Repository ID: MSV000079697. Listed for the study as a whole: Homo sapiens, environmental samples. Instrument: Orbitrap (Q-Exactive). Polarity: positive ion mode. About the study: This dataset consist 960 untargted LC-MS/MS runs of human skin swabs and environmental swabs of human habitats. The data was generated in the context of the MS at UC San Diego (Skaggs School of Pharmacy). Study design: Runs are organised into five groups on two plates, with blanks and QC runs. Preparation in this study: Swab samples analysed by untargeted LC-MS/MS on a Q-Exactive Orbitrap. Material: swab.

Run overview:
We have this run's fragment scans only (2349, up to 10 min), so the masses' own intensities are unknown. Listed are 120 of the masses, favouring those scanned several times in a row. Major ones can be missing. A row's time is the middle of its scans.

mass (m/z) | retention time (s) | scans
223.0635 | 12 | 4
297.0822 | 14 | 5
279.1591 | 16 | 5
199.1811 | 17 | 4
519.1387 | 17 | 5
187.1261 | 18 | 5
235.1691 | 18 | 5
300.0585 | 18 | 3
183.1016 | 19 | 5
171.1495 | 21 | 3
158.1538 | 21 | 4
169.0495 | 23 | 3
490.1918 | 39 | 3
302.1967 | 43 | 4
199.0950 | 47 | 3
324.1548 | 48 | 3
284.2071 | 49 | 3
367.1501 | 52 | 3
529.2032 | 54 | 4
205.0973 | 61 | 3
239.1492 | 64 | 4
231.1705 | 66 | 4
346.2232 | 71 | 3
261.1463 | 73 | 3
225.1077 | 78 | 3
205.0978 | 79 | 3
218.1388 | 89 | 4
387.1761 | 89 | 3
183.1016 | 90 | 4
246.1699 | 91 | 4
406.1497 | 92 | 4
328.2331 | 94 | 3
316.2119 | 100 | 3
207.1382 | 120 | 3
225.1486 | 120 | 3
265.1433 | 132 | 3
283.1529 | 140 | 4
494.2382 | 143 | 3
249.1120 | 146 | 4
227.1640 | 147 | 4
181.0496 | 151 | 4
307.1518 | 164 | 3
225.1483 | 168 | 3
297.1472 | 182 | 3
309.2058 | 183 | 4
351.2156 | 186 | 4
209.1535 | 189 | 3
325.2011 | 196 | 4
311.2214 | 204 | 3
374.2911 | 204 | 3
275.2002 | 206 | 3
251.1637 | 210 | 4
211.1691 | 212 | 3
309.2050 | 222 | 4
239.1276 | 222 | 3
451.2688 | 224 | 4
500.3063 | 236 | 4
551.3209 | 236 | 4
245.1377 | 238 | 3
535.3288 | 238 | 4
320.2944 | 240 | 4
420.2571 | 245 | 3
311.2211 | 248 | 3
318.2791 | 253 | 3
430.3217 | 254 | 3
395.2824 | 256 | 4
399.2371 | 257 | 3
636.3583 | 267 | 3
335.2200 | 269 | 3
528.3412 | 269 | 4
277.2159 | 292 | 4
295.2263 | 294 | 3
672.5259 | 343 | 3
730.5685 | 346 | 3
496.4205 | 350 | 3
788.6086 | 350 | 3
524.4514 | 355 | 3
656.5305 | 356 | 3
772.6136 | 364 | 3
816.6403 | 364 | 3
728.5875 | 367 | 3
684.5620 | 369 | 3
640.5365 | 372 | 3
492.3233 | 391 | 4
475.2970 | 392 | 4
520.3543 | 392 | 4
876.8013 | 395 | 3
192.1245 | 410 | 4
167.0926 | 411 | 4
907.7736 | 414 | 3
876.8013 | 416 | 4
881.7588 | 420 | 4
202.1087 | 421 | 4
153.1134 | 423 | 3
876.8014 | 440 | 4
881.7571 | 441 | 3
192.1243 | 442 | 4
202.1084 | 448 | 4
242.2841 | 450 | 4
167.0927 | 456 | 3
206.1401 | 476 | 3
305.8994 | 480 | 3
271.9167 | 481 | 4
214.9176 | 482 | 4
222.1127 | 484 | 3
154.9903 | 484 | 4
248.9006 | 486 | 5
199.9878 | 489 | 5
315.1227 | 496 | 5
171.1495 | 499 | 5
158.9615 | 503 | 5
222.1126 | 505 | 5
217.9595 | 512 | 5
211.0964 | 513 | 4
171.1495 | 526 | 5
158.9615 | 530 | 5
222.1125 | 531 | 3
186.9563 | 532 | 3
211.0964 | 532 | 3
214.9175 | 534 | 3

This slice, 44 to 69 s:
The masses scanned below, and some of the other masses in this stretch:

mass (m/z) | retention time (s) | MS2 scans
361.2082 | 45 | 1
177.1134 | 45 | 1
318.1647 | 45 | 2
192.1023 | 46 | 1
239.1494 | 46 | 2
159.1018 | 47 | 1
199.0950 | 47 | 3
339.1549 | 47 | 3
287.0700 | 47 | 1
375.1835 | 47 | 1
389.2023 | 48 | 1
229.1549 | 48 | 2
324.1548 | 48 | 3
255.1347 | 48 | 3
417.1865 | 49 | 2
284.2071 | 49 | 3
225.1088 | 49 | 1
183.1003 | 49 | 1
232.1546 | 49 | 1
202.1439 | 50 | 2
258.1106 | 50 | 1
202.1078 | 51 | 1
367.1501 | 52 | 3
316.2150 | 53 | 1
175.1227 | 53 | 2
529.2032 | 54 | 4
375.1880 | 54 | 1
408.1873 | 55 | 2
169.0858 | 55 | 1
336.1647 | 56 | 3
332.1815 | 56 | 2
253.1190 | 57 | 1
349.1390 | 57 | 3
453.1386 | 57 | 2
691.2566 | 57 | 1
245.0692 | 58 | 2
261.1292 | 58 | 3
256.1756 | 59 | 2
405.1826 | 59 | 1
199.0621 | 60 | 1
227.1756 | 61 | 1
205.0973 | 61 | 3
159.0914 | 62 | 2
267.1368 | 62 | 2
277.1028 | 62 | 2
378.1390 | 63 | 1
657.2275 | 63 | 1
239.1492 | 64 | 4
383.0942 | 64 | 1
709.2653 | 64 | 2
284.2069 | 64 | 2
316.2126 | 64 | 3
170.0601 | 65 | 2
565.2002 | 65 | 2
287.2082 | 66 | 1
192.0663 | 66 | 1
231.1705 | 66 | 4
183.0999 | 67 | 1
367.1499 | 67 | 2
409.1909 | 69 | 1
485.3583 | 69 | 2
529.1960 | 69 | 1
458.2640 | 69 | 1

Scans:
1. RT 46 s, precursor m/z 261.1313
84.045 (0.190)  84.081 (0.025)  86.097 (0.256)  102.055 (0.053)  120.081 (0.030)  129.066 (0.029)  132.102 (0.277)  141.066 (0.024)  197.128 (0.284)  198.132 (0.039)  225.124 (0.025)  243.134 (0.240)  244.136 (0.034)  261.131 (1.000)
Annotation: Low-mass fragments fit 141.066 C6H9N2O2+, 132.102 C6H14NO2+, 129.066 C5H9N2O2+, 120.081 C8H10N+, 102.055 C4H8NO2+, 86.097 C5H12N+, 84.081 C5H10N+, 84.045 C4H6NO+. Possible markers: 86.097 (leucine or isoleucine immonium), 84.045 (glutamate or glutamine fragment).

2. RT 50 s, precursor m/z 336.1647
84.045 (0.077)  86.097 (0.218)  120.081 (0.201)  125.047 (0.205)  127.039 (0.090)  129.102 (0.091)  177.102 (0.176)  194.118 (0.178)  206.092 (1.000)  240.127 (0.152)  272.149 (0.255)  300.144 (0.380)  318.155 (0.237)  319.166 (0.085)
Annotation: Likely formula C14H25NO8 ([M+H]+, ion C14H26NO8+). (p = 0.77).
Peak formulas, by exact mass: m/z 84.045 C4H6NO+; m/z 86.097 C5H12N+; m/z 120.081 C8H10N+; m/z 125.047 C6H7NO2+•; m/z 127.039 C6H7O3+; m/z 194.118 C11H16NO2+; m/z 272.149 C13H22NO5+ loss of CH2O2 + H2O; m/z 300.144 C14H22NO6+ loss of 2 H2O; m/z 318.155 C14H24NO7+ loss of H2O

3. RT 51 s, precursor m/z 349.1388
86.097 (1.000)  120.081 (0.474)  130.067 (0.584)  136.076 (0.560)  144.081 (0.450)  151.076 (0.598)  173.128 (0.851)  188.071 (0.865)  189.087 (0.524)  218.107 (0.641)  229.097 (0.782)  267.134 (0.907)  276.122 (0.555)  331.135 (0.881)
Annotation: Likely formula C17H20N2O6 ([M+H]+, ion C17H21N2O6+). (p = 0.77).
Peak formulas, by exact mass: m/z 86.097 C5H12N+; m/z 120.081 C8H10N+; m/z 136.076 C8H10NO+; m/z 144.081 C10H10N+; m/z 151.076 C9H11O2+; m/z 188.071 C11H10NO2+; m/z 189.087 C7H13N2O4+; m/z 229.097 C13H13N2O2+; m/z 267.134 C13H19N2O4+ loss of C4H2O2; m/z 276.122 C15H18NO4+ loss of C2H3NO2

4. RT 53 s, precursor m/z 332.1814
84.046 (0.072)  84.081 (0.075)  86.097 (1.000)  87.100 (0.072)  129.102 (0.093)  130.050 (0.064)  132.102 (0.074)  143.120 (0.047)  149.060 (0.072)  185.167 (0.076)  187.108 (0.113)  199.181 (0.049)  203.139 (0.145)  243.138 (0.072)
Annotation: Likely formula C14H25N3O6 ([M+H]+, ion C14H26N3O6+). (p = 0.76).
Peak formulas, by exact mass: m/z 84.081 C5H10N+; m/z 86.097 C5H12N+; m/z 129.102 C6H13N2O+; m/z 130.050 C5H8NO3+; m/z 132.102 C6H14NO2+; m/z 149.060 C9H9O2+; m/z 187.108 C8H15N2O3+; m/z 199.181 C11H23N2O+; m/z 203.139 C9H19N2O3+

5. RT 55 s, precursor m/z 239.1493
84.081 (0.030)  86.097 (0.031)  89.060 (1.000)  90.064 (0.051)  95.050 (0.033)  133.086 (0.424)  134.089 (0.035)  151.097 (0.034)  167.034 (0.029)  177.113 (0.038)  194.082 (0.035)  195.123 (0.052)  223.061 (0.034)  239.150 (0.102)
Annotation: [M+H]+ of C10H22O6, probably pentaethylene glycol, OCCOCCOCCOCCOCCO. (p = 0.77). Likely class: Organooxygen compounds.
Possible structures for C10H22O6 [M+H]+ (probability): pentaethylene glycol, OCCOCCOCCOCCOCCO, p=77%; something else, p=23%
Peak formulas, by exact mass: m/z 89.060 C4H9O2+ (piece *CCOCCO); m/z 133.086 C6H13O3+ (piece *CCOCCOCCO); m/z 195.123 C8H19O5+ loss of C2H4O; m/z 239.150 precursor

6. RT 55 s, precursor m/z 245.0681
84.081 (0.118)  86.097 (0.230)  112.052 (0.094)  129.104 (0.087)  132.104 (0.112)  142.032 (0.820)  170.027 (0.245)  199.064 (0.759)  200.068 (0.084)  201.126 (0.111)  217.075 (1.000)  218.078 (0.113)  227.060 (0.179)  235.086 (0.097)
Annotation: Reads as metal adduct ion. This scan alone may not settle the call. (p = 0.63)

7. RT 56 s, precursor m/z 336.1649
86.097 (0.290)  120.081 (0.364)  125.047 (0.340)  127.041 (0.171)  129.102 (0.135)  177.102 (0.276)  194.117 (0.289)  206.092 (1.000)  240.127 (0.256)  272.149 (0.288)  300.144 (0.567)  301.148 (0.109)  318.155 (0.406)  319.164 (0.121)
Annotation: Likely formula C14H25NO8 ([M+H]+, ion C14H26NO8+). (p = 0.78).
Peak formulas, by exact mass: m/z 86.097 C5H12N+; m/z 120.081 C8H10N+; m/z 125.047 C6H7NO2+•; m/z 194.117 C11H16NO2+; m/z 272.149 C13H22NO5+ loss of CH2O2 + H2O; m/z 300.144 C14H22NO6+ loss of 2 H2O; m/z 318.155 C14H24NO7+ loss of H2O

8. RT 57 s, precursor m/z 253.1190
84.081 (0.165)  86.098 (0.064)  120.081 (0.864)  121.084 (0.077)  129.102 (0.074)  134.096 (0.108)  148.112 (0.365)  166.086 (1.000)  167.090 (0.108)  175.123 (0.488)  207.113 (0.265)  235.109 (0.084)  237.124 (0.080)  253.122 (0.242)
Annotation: Likely Ser-phe, NC(CO)C(=O)NC(Cc1ccccc1)C(=O)O or a close isomer (C12H16N2O4, [M+H]+). (p = 0.75). Likely class: Carboxylic acids and derivatives.
Peak formulas, by exact mass: m/z 84.081 C5H10N+; m/z 120.081 C8H10N+; m/z 129.102 C6H13N2O+; m/z 134.096 C9H12N+; m/z 148.112 C10H14N+; m/z 166.086 C9H12NO2+ loss of C3H5NO2; m/z 175.123 C11H15N2+ loss of CH2O4; m/z 207.113 C11H15N2O2+ loss of CH2O2; m/z 235.109 C12H15N2O3+ loss of H2O

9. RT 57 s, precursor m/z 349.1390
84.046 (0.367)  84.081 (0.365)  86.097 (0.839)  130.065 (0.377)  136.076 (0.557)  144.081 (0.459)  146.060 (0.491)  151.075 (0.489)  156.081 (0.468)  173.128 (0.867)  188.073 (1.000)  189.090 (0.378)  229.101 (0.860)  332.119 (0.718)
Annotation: Likely formula C17H20N2O6 ([M+H]+, ion C17H21N2O6+). (p = 0.77). Likely class: Carboxylic acids and derivatives.
Possible structures for C17H20N2O6 [M+H]+ (probability): O=C(O)CCCC(NC(Cc1c[nH]c2ccccc12)C(=O)O)C(=O)O, p=30%; CC(=O)OC(C)C(NC(Cc1c[nH]c2ccccc12)C(=O)O)C(=O)O, p=4%; something else, p=66%
Peak formulas, by exact mass: m/z 84.081 C5H10N+; m/z 86.097 C5H12N+; m/z 130.065 C9H8N+; m/z 136.076 C8H10NO+; m/z 144.081 C10H10N+; m/z 146.060 C9H8NO+; m/z 151.075 C9H11O2+; m/z 156.081 C11H10N+

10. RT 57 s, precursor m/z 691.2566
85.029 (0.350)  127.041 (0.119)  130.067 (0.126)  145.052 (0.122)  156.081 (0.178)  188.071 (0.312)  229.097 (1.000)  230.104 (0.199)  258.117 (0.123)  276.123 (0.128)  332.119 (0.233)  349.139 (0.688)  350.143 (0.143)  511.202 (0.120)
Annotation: Likely formula C29H42N2O17 ([M+H]+, ion C29H43N2O17+). (p = 0.89).
Peak formulas, by exact mass: m/z 85.029 C4H5O2+; m/z 145.052 C9H7NO+•; m/z 156.081 C11H10N+; m/z 188.071 C11H10NO2+; m/z 229.097 C13H13N2O2+; m/z 258.117 C18H14N2+•; m/z 276.123 C15H18NO4+; m/z 332.119 C10H22NO11+; m/z 349.139 C17H21N2O6+; m/z 511.202 C21H35O14+

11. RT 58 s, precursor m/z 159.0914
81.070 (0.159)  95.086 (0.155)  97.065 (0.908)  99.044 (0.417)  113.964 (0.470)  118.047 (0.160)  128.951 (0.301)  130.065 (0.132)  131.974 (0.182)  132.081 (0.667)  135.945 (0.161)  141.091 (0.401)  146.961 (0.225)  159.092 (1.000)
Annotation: Likely formula C10H10N2 ([M+H]+, ion C10H11N2+). Much of the strong signal is not assigned to this ion.

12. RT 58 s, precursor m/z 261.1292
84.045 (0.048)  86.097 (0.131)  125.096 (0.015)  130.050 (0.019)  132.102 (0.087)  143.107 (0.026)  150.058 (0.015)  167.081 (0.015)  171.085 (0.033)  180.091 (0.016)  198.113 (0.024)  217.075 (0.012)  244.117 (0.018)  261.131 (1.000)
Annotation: Low-mass fragments fit 125.096 C8H13O+, 86.097 C5H12N+, 84.045 C4H6NO+. Possible markers: 86.097 (leucine or isoleucine immonium), 84.045 (glutamate or glutamine fragment).

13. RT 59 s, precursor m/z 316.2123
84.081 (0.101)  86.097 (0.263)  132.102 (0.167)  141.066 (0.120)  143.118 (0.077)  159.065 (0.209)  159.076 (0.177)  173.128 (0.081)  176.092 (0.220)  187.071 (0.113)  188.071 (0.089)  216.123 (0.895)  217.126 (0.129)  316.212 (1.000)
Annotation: Likely formula C16H29NO5 ([M+H]+, ion C16H30NO5+). (p = 0.72).
Peak formulas, by exact mass: m/z 84.081 C5H10N+; m/z 86.097 C5H12N+; m/z 132.102 C6H14NO2+; m/z 159.065 C7H11O4+; m/z 176.092 C7H14NO4+; m/z 216.123 C10H18NO4+; m/z 316.212 precursor

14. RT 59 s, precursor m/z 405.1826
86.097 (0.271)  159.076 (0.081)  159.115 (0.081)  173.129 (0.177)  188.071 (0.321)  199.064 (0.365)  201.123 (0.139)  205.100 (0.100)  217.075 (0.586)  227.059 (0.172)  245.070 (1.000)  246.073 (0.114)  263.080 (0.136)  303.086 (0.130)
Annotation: Low-mass fragments fit 159.076 C6H11N2O3+, 86.097 C5H12N+. Possible markers: 86.097 (leucine or isoleucine immonium).

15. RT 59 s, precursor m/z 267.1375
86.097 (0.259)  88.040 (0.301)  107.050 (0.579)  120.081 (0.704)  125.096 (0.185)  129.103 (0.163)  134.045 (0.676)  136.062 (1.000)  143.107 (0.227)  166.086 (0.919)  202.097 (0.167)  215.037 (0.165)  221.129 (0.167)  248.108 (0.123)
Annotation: Low-mass fragments fit 136.062 C5H6N5+, 129.103 C6H13N2O+, 125.096 C8H13O+, 120.081 C8H10N+, 107.050 C7H7O+, 88.040 C3H6NO2+, 86.097 C5H12N+. Possible markers: 136.062 (protonated adenine), 120.081 (phenylalanine immonium), 86.097 (leucine or isoleucine immonium).

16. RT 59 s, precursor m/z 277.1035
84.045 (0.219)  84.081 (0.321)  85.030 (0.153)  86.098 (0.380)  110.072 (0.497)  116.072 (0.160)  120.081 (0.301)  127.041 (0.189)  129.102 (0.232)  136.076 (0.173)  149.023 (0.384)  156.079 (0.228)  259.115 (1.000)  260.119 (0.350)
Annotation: Low-mass fragments fit 129.102 C6H13N2O+, 84.081 C5H10N+, 84.045 C4H6NO+. Possible markers: 84.081 (lysine or pipecolate immonium), 84.045 (glutamate or glutamine fragment).

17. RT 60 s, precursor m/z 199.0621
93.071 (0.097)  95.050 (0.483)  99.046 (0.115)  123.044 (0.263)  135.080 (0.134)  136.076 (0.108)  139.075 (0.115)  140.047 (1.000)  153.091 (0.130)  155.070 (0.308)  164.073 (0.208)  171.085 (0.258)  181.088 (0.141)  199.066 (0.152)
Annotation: Low-mass fragments fit 135.080 C9H11O+, 123.044 C7H7O2+, 95.050 C6H7O+.

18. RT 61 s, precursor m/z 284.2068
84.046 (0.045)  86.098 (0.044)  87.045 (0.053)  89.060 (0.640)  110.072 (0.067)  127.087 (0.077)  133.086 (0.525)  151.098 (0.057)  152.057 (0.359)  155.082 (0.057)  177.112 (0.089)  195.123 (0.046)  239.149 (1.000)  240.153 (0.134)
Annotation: Best ion formula, uncertain: C12H30NO6+. (p = 0.58).
Possible structures for C12H26O6 [M+NH4]+ (probability): 3,6,9,12,15-Pentaoxaheptadecan-1-ol, CCOCCOCCOCCOCCOCCO, p=26%; something else, p=74%
Peak formulas, by exact mass: m/z 87.045 C4H7O2+; m/z 89.060 C4H9O2+; m/z 133.086 C6H13O3+; m/z 195.123 C8H19O5+ loss of C4H11NO; m/z 239.149 C10H23O6+ loss of C2H7N

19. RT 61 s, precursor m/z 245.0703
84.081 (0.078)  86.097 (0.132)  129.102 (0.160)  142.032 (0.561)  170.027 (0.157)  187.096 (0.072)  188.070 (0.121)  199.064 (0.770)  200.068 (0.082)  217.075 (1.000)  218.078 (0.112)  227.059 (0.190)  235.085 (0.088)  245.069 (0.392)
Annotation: Reads as metal adduct ion. (p = 0.85)

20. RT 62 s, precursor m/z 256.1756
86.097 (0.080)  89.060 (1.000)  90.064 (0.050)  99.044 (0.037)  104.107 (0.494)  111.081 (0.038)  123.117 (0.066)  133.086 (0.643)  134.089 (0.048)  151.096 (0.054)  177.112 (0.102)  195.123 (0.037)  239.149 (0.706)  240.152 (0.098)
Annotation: Appears at about the same time as scan 5, and together they fit one molecule, C10H22O6, as [M+H]+ there and [M+NH4]+ here. So this ion is probably C10H26NO6+.
Peak formulas, by exact mass: m/z 89.060 C4H9O2+; m/z 123.117 C9H15+; m/z 133.086 C6H13O3+; m/z 151.096 C6H15O4+; m/z 177.112 C8H17O4+; m/z 239.149 C10H23O6+ loss of NH3

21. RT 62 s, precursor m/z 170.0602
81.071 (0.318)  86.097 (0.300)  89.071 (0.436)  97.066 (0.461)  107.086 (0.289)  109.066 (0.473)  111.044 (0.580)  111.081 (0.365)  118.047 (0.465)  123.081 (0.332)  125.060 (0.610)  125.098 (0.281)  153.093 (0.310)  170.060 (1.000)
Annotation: The ion is C11H8NO+. Another ion of the same compound would help confirm this. Much of the strong signal is not assigned to this ion.

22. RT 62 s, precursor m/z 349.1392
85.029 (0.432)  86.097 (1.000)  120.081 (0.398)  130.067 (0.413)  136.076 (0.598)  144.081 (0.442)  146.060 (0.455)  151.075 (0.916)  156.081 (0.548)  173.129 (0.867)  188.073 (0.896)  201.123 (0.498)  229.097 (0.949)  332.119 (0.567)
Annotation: Likely formula C17H20N2O6 ([M+H]+, ion C17H21N2O6+). (p = 0.76).
Possible structures for C17H20N2O6 [M+H]+ (probability): O=C(O)CCCC(NC(Cc1c[nH]c2ccccc12)C(=O)O)C(=O)O, p=30%; CC(=O)OC(C)C(NC(Cc1c[nH]c2ccccc12)C(=O)O)C(=O)O, p=4%; something else, p=66%
Peak formulas, by exact mass: m/z 85.029 C4H5O2+; m/z 86.097 C5H12N+; m/z 120.081 C8H10N+; m/z 136.076 C8H10NO+; m/z 144.081 C10H10N+; m/z 146.060 C9H8NO+; m/z 151.075 C9H11O2+; m/z 156.081 C11H10N+; m/z 201.123 C9H17N2O3+; m/z 229.097 C13H13N2O2+

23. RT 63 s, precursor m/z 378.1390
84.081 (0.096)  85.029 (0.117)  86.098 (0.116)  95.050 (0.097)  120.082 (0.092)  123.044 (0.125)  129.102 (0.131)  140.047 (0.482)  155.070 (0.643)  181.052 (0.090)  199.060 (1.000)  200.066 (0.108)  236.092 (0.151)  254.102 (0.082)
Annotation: [M+NH4]+ of C15H20O10: Glucosyringic acid, COc1cc(C(=O)O)cc(OC)c1OC1OC(CO)C(O)C(O)C1O, or an isomer much like it. (p = 0.90). Likely class: Tannins.
Possible structures for C15H20O10 [M+NH4]+ (probability): Glucosyringic acid, COc1cc(C(=O)O)cc(OC)c1OC1OC(CO)C(O)C(O)C1O, p=39%; Benzoic acid + 1O, 2MeO, O-Hex, COc1cc(C(=O)OC2OC(CO)C(O)C(O)C2O)cc(OC)c1O, p=12%; something else, p=49%
Peak formulas, by exact mass: m/z 85.029 C4H5O2+; m/z 95.050 C6H7O+; m/z 123.044 C7H7O2+; m/z 140.047 C7H8O3+•; m/z 155.070 C8H11O3+; m/z 199.060 C9H11O5+; m/z 236.092 C12H14NO4+; m/z 254.102 C12H16NO5+

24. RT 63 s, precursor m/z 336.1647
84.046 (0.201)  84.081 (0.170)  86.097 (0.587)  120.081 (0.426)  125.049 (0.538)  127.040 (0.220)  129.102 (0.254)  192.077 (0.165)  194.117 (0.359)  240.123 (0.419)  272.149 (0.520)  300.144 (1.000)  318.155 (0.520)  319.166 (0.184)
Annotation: Likely formula C14H25NO8 ([M+H]+, ion C14H26NO8+). (p = 0.77).
Peak formulas, by exact mass: m/z 84.081 C5H10N+; m/z 86.097 C5H12N+; m/z 120.081 C8H10N+; m/z 194.117 C11H16NO2+; m/z 240.123 C12H18NO4+; m/z 272.149 C13H22NO5+ loss of CH2O2 + H2O; m/z 300.144 C14H22NO6+ loss of 2 H2O; m/z 318.155 C14H24NO7+ loss of H2O

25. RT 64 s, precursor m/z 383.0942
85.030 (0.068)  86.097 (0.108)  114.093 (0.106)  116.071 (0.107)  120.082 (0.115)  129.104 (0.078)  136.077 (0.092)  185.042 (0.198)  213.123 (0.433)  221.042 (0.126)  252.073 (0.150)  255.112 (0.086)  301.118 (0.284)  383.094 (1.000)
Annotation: Appears at about the same time as scan 23, and the two masses fit one molecule, C15H20O10, as [M+NH4]+ there and [M+Na]+ here. Going by this scan only: Mass differences fit C6H10O5 to 221.042. Low-mass fragments fit 116.071 C5H10NO2+, 86.097 C5H12N+.

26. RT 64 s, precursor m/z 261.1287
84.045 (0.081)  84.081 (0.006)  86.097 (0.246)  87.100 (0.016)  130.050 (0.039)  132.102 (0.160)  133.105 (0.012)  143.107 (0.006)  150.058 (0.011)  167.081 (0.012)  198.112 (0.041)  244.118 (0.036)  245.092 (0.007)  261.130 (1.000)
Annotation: Low-mass fragments fit 132.102 C6H14NO2+, 130.050 C5H8NO3+, 86.097 C5H12N+, 84.045 C4H6NO+. Possible markers: 86.097 (leucine or isoleucine immonium), 84.045 (glutamate or glutamine fragment).

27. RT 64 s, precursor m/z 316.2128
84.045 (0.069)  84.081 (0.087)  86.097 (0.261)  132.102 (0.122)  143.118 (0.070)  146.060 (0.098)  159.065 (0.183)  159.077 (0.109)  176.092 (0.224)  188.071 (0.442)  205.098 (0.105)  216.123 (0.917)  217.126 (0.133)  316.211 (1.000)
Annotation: Likely formula C16H29NO5 ([M+H]+, ion C16H30NO5+). This scan alone may not settle the call. (p = 0.74).
Possible structures for C16H29NO5 [M+H]+ (probability): COC(=O)CCC(=O)OCCN1C(C)(C)CC(O)CC1(C)C, p=28%; C=C(CC(=O)OC)OOCCN1C(C)(C)CC(O)CC1(C)C, p=15%; something else, p=57%
Peak formulas, by exact mass: m/z 84.045 C4H6NO+; m/z 84.081 C5H10N+; m/z 86.097 C5H12N+; m/z 132.102 C6H14NO2+; m/z 146.060 C9H8NO+; m/z 159.065 C7H11O4+; m/z 176.092 C7H14NO4+; m/z 216.123 C10H18NO4+; m/z 316.211 precursor

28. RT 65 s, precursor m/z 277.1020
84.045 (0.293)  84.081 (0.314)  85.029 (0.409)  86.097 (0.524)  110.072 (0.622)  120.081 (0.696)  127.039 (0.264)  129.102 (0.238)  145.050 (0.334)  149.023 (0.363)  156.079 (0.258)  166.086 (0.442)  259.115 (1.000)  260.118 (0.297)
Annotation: Low-mass fragments fit 129.102 C6H13N2O+, 127.039 C6H7O3+, 120.081 C8H10N+, 86.097 C5H12N+, 85.029 C4H5O2+, 84.081 C5H10N+, 84.045 C4H6NO+. Possible markers: 120.081 (phenylalanine immonium), 86.097 (leucine or isoleucine immonium), 84.081 (lysine or pipecolate immonium).

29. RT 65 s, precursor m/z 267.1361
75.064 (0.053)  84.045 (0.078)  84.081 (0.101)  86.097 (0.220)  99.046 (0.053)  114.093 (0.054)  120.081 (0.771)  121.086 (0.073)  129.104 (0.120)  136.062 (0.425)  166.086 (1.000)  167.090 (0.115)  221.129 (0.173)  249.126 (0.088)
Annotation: Low-mass fragments fit 136.062 C5H6N5+, 120.081 C8H10N+, 86.097 C5H12N+, 84.081 C5H10N+, 84.045 C4H6NO+. Possible markers: 136.062 (protonated adenine), 120.081 (phenylalanine immonium), 86.097 (leucine or isoleucine immonium).

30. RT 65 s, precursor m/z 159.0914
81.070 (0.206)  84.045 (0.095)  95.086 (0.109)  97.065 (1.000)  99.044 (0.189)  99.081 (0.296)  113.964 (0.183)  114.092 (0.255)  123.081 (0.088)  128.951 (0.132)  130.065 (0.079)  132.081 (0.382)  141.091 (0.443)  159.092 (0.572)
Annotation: The ion is C10H11N2+. This scan alone may not settle the call. Much of the strong signal is not assigned to this ion.

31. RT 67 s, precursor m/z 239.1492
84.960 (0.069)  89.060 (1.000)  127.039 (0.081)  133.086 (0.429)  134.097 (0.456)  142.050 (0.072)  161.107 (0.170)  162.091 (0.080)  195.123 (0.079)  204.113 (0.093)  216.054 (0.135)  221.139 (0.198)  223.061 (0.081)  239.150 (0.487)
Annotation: Likely pentaethylene glycol, OCCOCCOCCOCCOCCO or a close isomer (C10H22O6, [M+H]+). (p = 0.71).
Possible structures for C10H22O6 [M+H]+ (probability): pentaethylene glycol, OCCOCCOCCOCCOCCO, p=43%; 4-[2-[2-(2-hydroxyethoxy)ethoxy]ethoxy]butane-1,3-diol, OCCOCCOCCOCC(O)CCO, p=7%; something else, p=50%
Peak formulas, by exact mass: m/z 89.060 C4H9O2+; m/z 127.039 C6H7O3+; m/z 133.086 C6H13O3+; m/z 195.123 C8H19O5+ loss of C2H4O; m/z 221.139 C10H21O5+ loss of H2O; m/z 239.150 precursor

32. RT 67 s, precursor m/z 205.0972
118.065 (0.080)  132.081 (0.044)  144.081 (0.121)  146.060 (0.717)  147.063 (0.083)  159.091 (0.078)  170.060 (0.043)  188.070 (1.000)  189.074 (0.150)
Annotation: Neutral formula C11H12N2O2 ([M+H]+); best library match Tryptophan, SMILES NC(Cc1c[nH]c2ccccc12)C(=O)O. The spectrum does not separate it from O=C(O)CNCc1c[nH]c2ccccc12. Compound class: Organoheterocyclic compounds > Indoles and derivatives.
Peak formulas, by exact mass: m/z 118.065 C8H8N+ loss of C3H5NO2; m/z 132.081 C9H10N+ loss of C2H3NO2; m/z 144.081 C10H10N+ loss of CH3NO2; m/z 146.060 C9H8NO+ loss of C2H5NO; m/z 159.091 C10H11N2+ loss of CH2O2; m/z 170.060 C11H8NO+ loss of H2O + NH3; m/z 188.070 C11H10NO2+ loss of NH3

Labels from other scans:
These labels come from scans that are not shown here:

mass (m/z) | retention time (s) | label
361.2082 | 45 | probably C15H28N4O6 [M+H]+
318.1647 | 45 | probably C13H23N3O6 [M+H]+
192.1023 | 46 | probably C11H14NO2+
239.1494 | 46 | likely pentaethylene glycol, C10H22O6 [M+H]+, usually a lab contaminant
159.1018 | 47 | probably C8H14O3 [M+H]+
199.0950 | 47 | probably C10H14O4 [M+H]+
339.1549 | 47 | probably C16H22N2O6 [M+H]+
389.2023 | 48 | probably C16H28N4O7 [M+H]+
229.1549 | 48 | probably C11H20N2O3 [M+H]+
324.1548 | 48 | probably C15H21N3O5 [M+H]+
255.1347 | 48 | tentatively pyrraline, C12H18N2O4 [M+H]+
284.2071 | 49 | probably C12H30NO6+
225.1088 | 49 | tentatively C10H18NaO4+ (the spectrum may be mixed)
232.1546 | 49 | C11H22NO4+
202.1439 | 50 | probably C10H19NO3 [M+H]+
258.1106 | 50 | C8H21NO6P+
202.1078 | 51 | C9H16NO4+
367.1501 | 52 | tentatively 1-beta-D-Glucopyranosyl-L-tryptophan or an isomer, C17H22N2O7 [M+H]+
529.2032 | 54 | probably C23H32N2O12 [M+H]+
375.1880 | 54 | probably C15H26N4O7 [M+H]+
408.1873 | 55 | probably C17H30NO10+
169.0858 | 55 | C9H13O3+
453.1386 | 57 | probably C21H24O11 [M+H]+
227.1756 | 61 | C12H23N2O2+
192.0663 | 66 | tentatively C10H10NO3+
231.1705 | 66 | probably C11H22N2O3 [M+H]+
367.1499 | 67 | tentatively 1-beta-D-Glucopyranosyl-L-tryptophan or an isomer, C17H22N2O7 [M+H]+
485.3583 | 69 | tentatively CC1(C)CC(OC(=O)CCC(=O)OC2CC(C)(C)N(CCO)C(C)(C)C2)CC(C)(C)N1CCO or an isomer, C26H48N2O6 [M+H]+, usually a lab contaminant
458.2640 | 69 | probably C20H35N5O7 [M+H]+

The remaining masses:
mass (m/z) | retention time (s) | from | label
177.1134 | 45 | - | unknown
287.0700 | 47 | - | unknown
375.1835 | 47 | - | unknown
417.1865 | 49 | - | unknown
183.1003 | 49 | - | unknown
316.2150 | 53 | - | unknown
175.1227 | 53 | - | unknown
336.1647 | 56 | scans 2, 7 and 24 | probably C14H25NO8 [M+H]+
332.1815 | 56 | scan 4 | probably C14H25N3O6 [M+H]+
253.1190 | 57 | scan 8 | likely Ser-phe or an isomer, C12H16N2O4 [M+H]+
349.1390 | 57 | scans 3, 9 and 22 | probably C17H20N2O6 [M+H]+
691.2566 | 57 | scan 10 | probably C29H42N2O17 [M+H]+
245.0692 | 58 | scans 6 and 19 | probably a metal adduct ion
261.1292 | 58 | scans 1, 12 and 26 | unknown
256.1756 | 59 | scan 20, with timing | probably [M+NH4]+ of the molecule that gives 239.1492 (likely pentaethylene glycol), usually a lab contaminant
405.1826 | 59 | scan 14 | unknown
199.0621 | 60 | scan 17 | unknown
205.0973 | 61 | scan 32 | putatively Tryptophan or an isomer, C11H12N2O2 [M+H]+
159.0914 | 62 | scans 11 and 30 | probably C10H10N2 [M+H]+ (the spectrum may be mixed)
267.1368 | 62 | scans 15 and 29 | unknown
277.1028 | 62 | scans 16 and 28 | unknown
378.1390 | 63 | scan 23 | Glucosyringic acid or an isomer, C15H20O10 [M+NH4]+
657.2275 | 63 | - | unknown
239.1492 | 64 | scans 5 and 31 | likely pentaethylene glycol, C10H22O6 [M+H]+, usually a lab contaminant
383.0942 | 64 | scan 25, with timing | probably [M+Na]+ of the molecule that gives 378.1390 (Glucosyringic acid or an isomer)
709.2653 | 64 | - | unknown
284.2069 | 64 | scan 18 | tentatively C12H30NO6+
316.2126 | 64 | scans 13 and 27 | probably C16H29NO5 [M+H]+
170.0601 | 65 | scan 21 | probably C11H8NO+ (the spectrum may be mixed)
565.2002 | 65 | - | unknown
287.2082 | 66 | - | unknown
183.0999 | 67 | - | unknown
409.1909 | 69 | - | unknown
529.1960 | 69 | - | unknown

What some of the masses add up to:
- At 63 s, 2 masses probably come from one molecule, Glucosyringic acid or an isomer (C15H20O10): 378.1390 [M+NH4]+ and 383.0942 [M+Na]+.
- At 64 s, 2 masses probably come from one molecule, likely pentaethylene glycol (C10H22O6), usually a lab contaminant: 239.1492 [M+H]+ and 256.1756 [M+NH4]+.